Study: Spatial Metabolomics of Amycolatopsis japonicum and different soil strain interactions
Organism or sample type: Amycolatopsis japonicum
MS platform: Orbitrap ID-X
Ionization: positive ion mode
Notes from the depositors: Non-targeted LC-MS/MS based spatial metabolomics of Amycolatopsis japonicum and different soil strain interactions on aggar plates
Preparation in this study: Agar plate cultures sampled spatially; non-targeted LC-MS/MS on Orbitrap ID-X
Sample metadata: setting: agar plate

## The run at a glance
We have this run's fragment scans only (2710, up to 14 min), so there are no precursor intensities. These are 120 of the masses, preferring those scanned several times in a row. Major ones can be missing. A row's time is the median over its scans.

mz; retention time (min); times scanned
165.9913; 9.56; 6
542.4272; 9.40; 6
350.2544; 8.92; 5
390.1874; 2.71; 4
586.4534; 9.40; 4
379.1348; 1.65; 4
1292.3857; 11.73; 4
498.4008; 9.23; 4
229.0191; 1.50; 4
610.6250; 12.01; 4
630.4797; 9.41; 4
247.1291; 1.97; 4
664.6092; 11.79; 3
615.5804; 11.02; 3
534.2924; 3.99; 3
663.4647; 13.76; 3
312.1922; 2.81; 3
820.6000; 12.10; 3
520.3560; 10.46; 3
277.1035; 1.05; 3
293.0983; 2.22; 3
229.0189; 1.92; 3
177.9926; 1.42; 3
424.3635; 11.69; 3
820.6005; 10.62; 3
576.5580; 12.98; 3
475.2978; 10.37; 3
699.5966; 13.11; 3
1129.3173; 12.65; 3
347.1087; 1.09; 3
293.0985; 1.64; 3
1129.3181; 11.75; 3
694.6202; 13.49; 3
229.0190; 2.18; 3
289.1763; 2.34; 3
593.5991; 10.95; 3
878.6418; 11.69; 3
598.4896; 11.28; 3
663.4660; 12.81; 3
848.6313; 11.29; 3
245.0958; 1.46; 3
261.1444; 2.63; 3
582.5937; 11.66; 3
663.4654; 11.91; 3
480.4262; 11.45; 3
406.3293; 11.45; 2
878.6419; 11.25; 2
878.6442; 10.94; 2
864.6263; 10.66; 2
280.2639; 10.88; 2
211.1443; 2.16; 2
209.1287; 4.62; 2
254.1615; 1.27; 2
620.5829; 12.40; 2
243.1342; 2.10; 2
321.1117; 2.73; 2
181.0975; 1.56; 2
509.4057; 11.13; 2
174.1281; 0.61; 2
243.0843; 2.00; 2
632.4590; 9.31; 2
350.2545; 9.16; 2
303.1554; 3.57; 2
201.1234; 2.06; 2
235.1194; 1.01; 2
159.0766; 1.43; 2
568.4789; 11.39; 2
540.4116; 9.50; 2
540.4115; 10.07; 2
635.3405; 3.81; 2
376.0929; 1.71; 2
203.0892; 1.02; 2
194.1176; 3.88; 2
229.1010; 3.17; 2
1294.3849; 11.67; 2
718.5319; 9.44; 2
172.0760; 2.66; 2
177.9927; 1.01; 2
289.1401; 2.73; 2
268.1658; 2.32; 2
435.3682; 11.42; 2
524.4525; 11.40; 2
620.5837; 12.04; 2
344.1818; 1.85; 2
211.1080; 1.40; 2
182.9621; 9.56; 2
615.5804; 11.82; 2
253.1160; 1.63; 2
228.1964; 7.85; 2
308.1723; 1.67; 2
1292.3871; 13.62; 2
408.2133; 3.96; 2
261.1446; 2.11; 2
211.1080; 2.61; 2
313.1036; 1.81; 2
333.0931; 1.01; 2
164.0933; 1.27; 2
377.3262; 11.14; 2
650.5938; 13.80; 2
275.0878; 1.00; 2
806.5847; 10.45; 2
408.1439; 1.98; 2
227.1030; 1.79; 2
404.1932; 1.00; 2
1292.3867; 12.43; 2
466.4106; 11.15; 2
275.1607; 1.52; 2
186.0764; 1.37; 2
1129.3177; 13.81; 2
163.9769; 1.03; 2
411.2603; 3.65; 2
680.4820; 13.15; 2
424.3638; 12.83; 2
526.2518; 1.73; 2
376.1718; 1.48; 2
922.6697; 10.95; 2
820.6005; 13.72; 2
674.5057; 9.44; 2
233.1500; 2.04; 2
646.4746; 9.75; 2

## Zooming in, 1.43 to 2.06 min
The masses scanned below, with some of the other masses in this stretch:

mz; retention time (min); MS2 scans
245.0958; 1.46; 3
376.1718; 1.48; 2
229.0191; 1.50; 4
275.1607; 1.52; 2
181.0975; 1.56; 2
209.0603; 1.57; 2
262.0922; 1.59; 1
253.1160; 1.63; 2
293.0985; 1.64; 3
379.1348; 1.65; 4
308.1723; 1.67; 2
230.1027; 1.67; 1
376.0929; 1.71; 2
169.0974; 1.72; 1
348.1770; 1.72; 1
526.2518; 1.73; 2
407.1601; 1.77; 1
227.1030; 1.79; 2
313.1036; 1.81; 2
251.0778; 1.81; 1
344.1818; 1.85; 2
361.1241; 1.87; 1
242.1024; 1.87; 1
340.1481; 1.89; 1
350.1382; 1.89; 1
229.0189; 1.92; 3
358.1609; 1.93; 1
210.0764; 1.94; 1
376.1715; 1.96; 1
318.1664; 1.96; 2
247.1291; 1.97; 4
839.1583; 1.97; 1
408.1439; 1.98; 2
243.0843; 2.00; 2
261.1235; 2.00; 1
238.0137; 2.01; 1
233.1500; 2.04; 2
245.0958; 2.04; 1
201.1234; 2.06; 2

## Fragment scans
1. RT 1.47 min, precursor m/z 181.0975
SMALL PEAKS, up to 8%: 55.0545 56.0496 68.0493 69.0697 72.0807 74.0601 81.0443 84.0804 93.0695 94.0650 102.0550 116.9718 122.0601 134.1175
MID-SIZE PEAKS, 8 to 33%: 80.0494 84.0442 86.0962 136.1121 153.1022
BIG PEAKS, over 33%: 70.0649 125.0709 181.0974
Ion formula C9H13N2O2+; adduct and structure open.
Peak assignments: 181.0974: C9H13N2O2+ (precursor); 153.1022: C8H13N2O+ (CO lost); 125.0709: C6H9N2O+ (C3H4O lost); 122.0601: C7H8NO+ (C2H5NO lost); 102.0550: C4H8NO2+ (C5H5N lost); 94.0650: C6H8N+ (C3H5NO2 lost); 93.0695: C7H9+ (C2H4N2O2 lost); 84.0442: C4H6NO+ (C5H7NO lost); 81.0443: C4H5N2+; 80.0494: C5H6N+; 74.0601: C3H8NO+; 70.0649: C4H8N+; 69.0697: C5H9+; 68.0493: C4H6N+; 56.0496: C3H6N+
Structure candidates for C9H12N2O2 [M+H]+, most likely first: CC=C1NC(=O)C2CCCN2C1=O (0.18); none of these (0.82)

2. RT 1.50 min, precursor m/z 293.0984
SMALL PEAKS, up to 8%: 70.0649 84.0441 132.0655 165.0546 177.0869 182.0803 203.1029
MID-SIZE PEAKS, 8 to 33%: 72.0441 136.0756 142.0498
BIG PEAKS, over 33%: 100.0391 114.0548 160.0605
[M+H]+, C10H16N2O8, O=C(O)C(CC(=O)O)NCCNC(CC(=O)O)C(=O)O, EDDS [level 2]. Compound class: Organic acids and derivatives > Carboxylic acids and derivatives.
Peak assignments: 203.1029: C8H15N2O4+ (C2H2O4 lost); 177.0869: C6H13N2O4+ (piece *NCCNC(CC(=O)O)C(=O)O); 160.0605: C6H10NO4+ (piece *CCNC(CC(=O)O)C(=O)O); 142.0498: C6H8NO3+; 132.0655: C5H10NO3+; 114.0548: C5H8NO2+; 100.0391: C4H6NO2+; 72.0441: C3H6NO+; 70.0649: C4H8N+

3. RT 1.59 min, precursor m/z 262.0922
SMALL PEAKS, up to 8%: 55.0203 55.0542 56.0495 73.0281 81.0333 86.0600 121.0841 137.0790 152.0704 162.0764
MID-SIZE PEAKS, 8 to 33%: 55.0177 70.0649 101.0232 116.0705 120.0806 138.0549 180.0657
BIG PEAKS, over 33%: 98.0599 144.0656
Ion formula C10H16NO7+; adduct and structure open. Class: Carboxylic acids and derivatives.
Peak assignments: 180.0657: C9H10NO3+; 162.0764: C6H12NO4+; 152.0704: C8H10NO2+; 144.0656: C6H10NO3+; 138.0549: C7H8NO2+; 120.0806: C8H10N+; 116.0705: C5H10NO2+; 101.0232: C4H5O3+; 98.0599: C5H8NO+; 73.0281: C3H5O2+; 70.0649: C4H8N+; 55.0177: C3H3O+

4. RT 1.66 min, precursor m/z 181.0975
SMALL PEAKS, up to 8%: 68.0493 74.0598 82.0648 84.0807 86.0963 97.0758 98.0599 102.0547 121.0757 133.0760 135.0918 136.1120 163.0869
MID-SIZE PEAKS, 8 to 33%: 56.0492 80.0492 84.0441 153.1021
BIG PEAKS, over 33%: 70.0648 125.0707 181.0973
Ion formula C9H13N2O2+; adduct and structure open.
Peak assignments: 181.0973: C9H13N2O2+ (precursor); 153.1021: C8H13N2O+ (CO lost); 135.0918: C8H11N2+ (CH2O2 lost); 125.0707: C6H9N2O+ (C3H4O lost); 121.0757: C7H9N2+ (C2H4O2 lost); 102.0547: C4H8NO2+ (C5H5N lost); 98.0599: C5H8NO+ (C4H5NO lost); 97.0758: C5H9N2+ (C4H4O2 lost); 84.0441: C4H6NO+ (C5H7NO lost); 80.0492: C5H6N+; 70.0648: C4H8N+; 68.0493: C4H6N+; 56.0492: C3H6N+

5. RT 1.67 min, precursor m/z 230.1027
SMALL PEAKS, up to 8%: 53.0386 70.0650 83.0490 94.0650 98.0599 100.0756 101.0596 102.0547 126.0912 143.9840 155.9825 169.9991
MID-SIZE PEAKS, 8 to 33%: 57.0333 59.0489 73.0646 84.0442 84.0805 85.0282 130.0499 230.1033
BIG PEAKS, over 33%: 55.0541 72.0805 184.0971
Likely formula C10H15NO5 ([M+H]+, ion C10H16NO5+). Class: Carboxylic acids and derivatives.
Peak assignments: 230.1033: C10H16NO5+ (precursor); 184.0971: C9H14NO3+ (CH2O2 lost); 130.0499: C5H8NO3+; 101.0596: C5H9O2+; 94.0650: C6H8N+; 85.0282: C4H5O2+; 84.0805: C5H10N+; 84.0442: C4H6NO+; 83.0490: C5H7O+; 73.0646: C4H9O+; 72.0805: C4H10N+; 59.0489: C3H7O+; 57.0333: C3H5O+; 55.0541: C4H7+
Structure candidates for C10H15NO5 [M+H]+, most likely first: CC(C)C(C(=O)O)N1C(=O)CCC1C(=O)O (in silico) (0.16); CC(C)C(C(=O)O)N1CC(C(=O)O)CC1=O (0.05); none of these (0.79)

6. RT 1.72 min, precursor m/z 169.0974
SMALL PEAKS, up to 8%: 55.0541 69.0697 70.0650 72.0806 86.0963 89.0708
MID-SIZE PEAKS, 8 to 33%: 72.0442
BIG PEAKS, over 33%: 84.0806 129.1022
Ion formula C8H13N2O2+; adduct and structure open.
Peak assignments: 89.0708: C3H9N2O+ (C5H4O lost); 86.0963: C5H12N+ (C3HNO2 lost); 84.0806: C5H10N+ (C3H3NO2 lost); 72.0442: C3H6NO+ (C5H7NO lost); 55.0541: C4H7+
Structure candidates for C8H12N2O2 [M+H]+, most likely first: Hexamethylene diisocyanate, O=C=NCCCCCCN=C=O (0.17); none of these (0.83)

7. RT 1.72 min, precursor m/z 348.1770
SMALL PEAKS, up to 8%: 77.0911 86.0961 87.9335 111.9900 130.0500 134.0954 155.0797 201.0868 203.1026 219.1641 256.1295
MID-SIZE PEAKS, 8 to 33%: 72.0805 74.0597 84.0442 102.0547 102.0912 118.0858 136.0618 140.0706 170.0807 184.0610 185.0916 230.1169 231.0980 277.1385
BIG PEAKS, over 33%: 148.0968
Likely formula C14H25N3O7 ([M+H]+, ion C14H26N3O7+).
Peak assignments: 277.1385: C11H21N2O6+ (C3H5NO lost); 256.1295: C11H18N3O4+ (C3H8O3 lost); 231.0980: C9H15N2O5+; 203.1026: C8H15N2O4+; 201.0868: C8H13N2O4+; 185.0916: C8H13N2O3+; 184.0610: C8H10NO4+; 170.0807: C8H12NO3+; 148.0968: C6H14NO3+; 140.0706: C7H10NO2+; 134.0954: C9H12N+; 130.0500: C5H8NO3+; 118.0858: C5H12NO2+; 102.0912: C5H12NO+; 102.0547: C4H8NO2+; 86.0961: C5H12N+; 84.0442: C4H6NO+; 74.0597: C3H8NO+; 72.0805: C4H10N+

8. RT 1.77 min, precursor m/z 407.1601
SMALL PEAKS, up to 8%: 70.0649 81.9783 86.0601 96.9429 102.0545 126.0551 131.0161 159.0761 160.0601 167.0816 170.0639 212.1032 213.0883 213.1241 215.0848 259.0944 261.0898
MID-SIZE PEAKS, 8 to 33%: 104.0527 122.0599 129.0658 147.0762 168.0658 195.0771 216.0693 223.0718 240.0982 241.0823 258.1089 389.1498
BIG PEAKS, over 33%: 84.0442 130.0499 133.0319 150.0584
Likely formula C15H26N4O7S ([M+H]+, ion C15H27N4O7S+). Class: Carboxylic acids and derivatives.
Peak assignments: 389.1498: C15H25N4O6S+ (H2O lost); 261.0898: C10H17N2O4S+; 258.1089: C10H16N3O5+; 241.0823: C10H13N2O5+; 240.0982: C10H14N3O4+; 223.0718: C10H11N2O4+; 216.0693: C9H14NO3S+; 215.0848: C9H15N2O2S+; 213.1241: C10H17N2O3+; 195.0771: C9H11N2O3+; 170.0639: C8H12NOS+; 168.0658: C8H10NO3+; 167.0816: C8H11N2O2+; 160.0601: C6H10NO4+; 159.0761: C6H11N2O3+; 150.0584: C5H12NO2S+; 147.0762: C5H11N2O3+; 133.0319: C5H9O2S+; 130.0499: C5H8NO3+; 129.0658: C5H9N2O2+; 122.0599: C7H8NO+; 104.0527: C4H10NS+; 102.0545: C4H8NO2+; 86.0601: C4H8NO+; 84.0442: C4H6NO+; 70.0649: C4H8N+
Structure candidates for C15H26N4O7S [M+H]+, most likely first: CSCCC(NC(=O)CCC(N)C(=O)NC(CCC(N)=O)C(=O)O)C(=O)O (in silico) (0.12); none of these (0.88)

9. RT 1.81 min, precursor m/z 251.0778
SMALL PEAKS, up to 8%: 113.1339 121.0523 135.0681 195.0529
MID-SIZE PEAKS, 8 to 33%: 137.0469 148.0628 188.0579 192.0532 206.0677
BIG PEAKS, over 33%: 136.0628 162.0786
Ion C10H11N4O4+; neutral C10H10N4O4, RDBE 8; structure open.
Peak assignments: 192.0532: C9H8N2O3+•; 162.0786: C9H10N2O+•; 148.0628: C8H8N2O+•; 136.0628: C7H8N2O+•

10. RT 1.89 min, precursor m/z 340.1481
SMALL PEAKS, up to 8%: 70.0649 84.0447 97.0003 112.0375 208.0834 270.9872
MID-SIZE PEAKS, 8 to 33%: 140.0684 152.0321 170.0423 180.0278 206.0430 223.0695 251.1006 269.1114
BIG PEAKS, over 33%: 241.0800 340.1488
Likely formula C13H23N3O6 ([M+Na]+, ion C13H23N3NaO6+).
Peak assignments: 340.1488: C13H23N3NaO6+ (precursor); 269.1114: C10H18N2NaO5+ (C3H5NO lost); 251.1006: C10H16N2NaO4+ (C3H7NO2 lost); 241.0800: C8H14N2NaO5+ (C5H9NO lost); 223.0695: C8H12N2NaO4+; 206.0430: C8H9NNaO4+; 170.0423: C5H9NNaO4+; 152.0321: C5H7NNaO3+; 140.0684: C5H11NNaO2+; 112.0375: C3H7NNaO2+; 84.0447: C4H6NO+; 70.0649: C4H8N+

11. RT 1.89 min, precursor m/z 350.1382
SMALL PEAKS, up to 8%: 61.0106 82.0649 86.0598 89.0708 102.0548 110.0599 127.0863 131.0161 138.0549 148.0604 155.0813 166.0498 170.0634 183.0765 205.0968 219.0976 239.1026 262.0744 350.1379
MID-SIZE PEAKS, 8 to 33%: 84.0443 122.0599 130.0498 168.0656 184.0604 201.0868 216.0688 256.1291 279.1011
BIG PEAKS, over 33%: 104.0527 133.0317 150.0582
Likely formula C13H23N3O6S ([M+H]+, ion C13H24N3O6S+). Class: Carboxylic acids and derivatives.
Peak assignments: 350.1379: C13H24N3O6S+ (precursor); 279.1011: C10H19N2O5S+ (C3H5NO lost); 262.0744: C10H16NO5S+ (C3H8N2O lost); 256.1291: C11H18N3O4+ (C2H6O2S lost); 219.0976: C8H15N2O5+; 216.0688: C9H14NO3S+; 201.0868: C8H13N2O4+; 184.0604: C8H10NO4+; 168.0656: C8H10NO3+; 166.0498: C8H8NO3+; 155.0813: C7H11N2O2+; 150.0582: C5H12NO2S+; 148.0604: C5H10NO4+; 133.0317: C5H9O2S+; 130.0498: C5H8NO3+; 122.0599: C7H8NO+; 110.0599: C6H8NO+; 104.0527: C4H10NS+; 102.0548: C4H8NO2+; 84.0443: C4H6NO+; 61.0106: C2H5S+
Structure candidates for C13H23N3O6S [M+H]+, most likely first: CSCCC(NC(=O)CCC(NC(=O)C(C)N)C(=O)O)C(=O)O (in silico) (0.22); none of these (0.78)

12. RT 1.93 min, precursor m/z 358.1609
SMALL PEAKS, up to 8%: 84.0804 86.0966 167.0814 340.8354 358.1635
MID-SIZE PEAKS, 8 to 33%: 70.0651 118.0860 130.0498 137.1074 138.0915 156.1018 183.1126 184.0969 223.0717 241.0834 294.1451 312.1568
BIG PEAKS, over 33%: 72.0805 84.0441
Ion formula C15H24N3O7+; adduct and structure open. Class: Carboxylic acids and derivatives.
Peak assignments: 358.1635: C15H24N3O7+ (precursor); 294.1451: C14H20N3O4+ (CH2O2 + H2O lost); 223.0717: C10H11N2O4+; 184.0969: C9H14NO3+; 183.1126: C9H15N2O2+; 167.0814: C8H11N2O2+; 156.1018: C8H14NO2+; 138.0915: C8H12NO+; 137.1074: C8H13N2+; 130.0498: C5H8NO3+; 118.0860: C5H12NO2+; 86.0966: C5H12N+; 84.0804: C5H10N+; 84.0441: C4H6NO+; 72.0805: C4H10N+; 70.0651: C4H8N+

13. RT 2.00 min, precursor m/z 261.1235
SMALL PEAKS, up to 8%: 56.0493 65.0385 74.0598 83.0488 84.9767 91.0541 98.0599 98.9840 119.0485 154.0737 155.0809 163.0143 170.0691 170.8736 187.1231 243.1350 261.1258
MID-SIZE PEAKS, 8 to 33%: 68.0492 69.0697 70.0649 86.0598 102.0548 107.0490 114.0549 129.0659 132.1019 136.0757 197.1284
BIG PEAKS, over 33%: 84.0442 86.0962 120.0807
Likely formula C14H16N2O3 ([M+H]+, ion C14H17N2O3+). Class: Carboxylic acids and derivatives.
Peak assignments: 261.1258: C14H17N2O3+ (precursor); 136.0757: C8H10NO+; 129.0659: C5H9N2O2+; 120.0807: C8H10N+; 114.0549: C5H8NO2+; 107.0490: C7H7O+; 102.0548: C4H8NO2+; 98.0599: C5H8NO+; 86.0962: C5H12N+; 86.0598: C4H8NO+; 84.0442: C4H6NO+; 70.0649: C4H8N+; 69.0697: C5H9+; 68.0492: C4H6N+; 65.0385: C5H5+; 56.0493: C3H6N+
Structure candidates for C14H16N2O3 [M+H]+, most likely first: cyclo(Phe-4-Hyp), O=C1C(Cc2ccccc2)N=C(O)C2CC(O)CN12 (0.28); cyclo(tyrosyl-prolyl), O=C1NC(Cc2ccc(O)cc2)C(=O)N2CCCC12 (0.25); cyclo(-L-Phe-D-6-Hyp), O=C1C(Cc2ccccc2)N=C(O)C2(O)CCCN12 (0.12); none of these (0.35)

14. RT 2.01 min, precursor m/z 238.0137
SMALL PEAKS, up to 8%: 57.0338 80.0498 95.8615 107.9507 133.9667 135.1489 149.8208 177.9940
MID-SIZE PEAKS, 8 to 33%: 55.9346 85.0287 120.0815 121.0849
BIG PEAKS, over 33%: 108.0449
Small ions: 85.0287 C4H5O2+, 57.0338 C3H5O+.

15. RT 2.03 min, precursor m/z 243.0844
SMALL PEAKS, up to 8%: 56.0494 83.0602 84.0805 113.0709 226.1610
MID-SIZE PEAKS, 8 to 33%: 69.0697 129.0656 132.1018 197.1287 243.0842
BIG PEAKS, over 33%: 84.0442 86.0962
Small ions: 84.0442 C4H6NO+, 69.0697 C5H9+. Commonly read as 84.0442 (glutamate or glutamine fragment), though other structures fit.

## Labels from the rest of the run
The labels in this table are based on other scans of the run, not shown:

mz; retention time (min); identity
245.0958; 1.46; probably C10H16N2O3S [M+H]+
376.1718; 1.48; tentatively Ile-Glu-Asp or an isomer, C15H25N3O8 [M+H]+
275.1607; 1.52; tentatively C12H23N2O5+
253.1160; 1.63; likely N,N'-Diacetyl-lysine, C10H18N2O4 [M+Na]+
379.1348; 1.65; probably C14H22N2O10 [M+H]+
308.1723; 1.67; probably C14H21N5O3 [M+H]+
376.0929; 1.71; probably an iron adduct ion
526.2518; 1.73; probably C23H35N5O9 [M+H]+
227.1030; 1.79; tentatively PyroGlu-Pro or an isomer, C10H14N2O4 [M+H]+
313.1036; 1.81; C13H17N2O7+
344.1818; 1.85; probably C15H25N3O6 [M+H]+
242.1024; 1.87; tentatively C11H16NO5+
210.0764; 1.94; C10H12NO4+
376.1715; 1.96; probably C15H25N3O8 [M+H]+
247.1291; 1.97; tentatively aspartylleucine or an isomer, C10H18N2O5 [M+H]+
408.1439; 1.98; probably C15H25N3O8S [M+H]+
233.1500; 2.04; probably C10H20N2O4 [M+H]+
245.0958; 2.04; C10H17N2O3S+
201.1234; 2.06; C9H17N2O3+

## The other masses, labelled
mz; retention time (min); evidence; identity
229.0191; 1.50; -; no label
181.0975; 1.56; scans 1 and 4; C9H13N2O2+
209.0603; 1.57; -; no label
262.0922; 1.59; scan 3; C10H16NO7+
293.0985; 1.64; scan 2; putatively EDDS, C10H16N2O8 [M+H]+
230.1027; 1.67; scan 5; probably C10H15NO5 [M+H]+
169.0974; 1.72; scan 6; C8H13N2O2+
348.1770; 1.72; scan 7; probably C14H25N3O7 [M+H]+
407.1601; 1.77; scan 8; probably C15H26N4O7S [M+H]+
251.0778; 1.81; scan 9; C10H11N4O4+
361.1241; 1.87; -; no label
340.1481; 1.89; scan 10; probably C13H23N3O6 [M+Na]+
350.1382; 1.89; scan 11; probably C13H23N3O6S [M+H]+
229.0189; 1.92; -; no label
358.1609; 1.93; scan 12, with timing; probably [M+H-H2O]+ of the molecule that gives 376.1715 (C15H25N3O8)
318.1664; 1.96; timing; probably [M+H]+ of the molecule that gives 340.1481 (C13H23N3O6)
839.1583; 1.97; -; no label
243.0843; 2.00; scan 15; no label
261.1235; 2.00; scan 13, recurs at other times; probably C14H16N2O3 [M+H]+ (perhaps background, or a peak's tail)
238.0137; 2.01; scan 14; no label

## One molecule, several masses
- At 1.89 min, 2 masses probably come from one molecule, C13H23N3O6: 340.1481 [M+Na]+ and 318.1664 [M+H]+.
- At 1.96 min, 2 masses probably come from one molecule, C15H25N3O8: 376.1715 [M+H]+ and 358.1609 [M+H-H2O]+.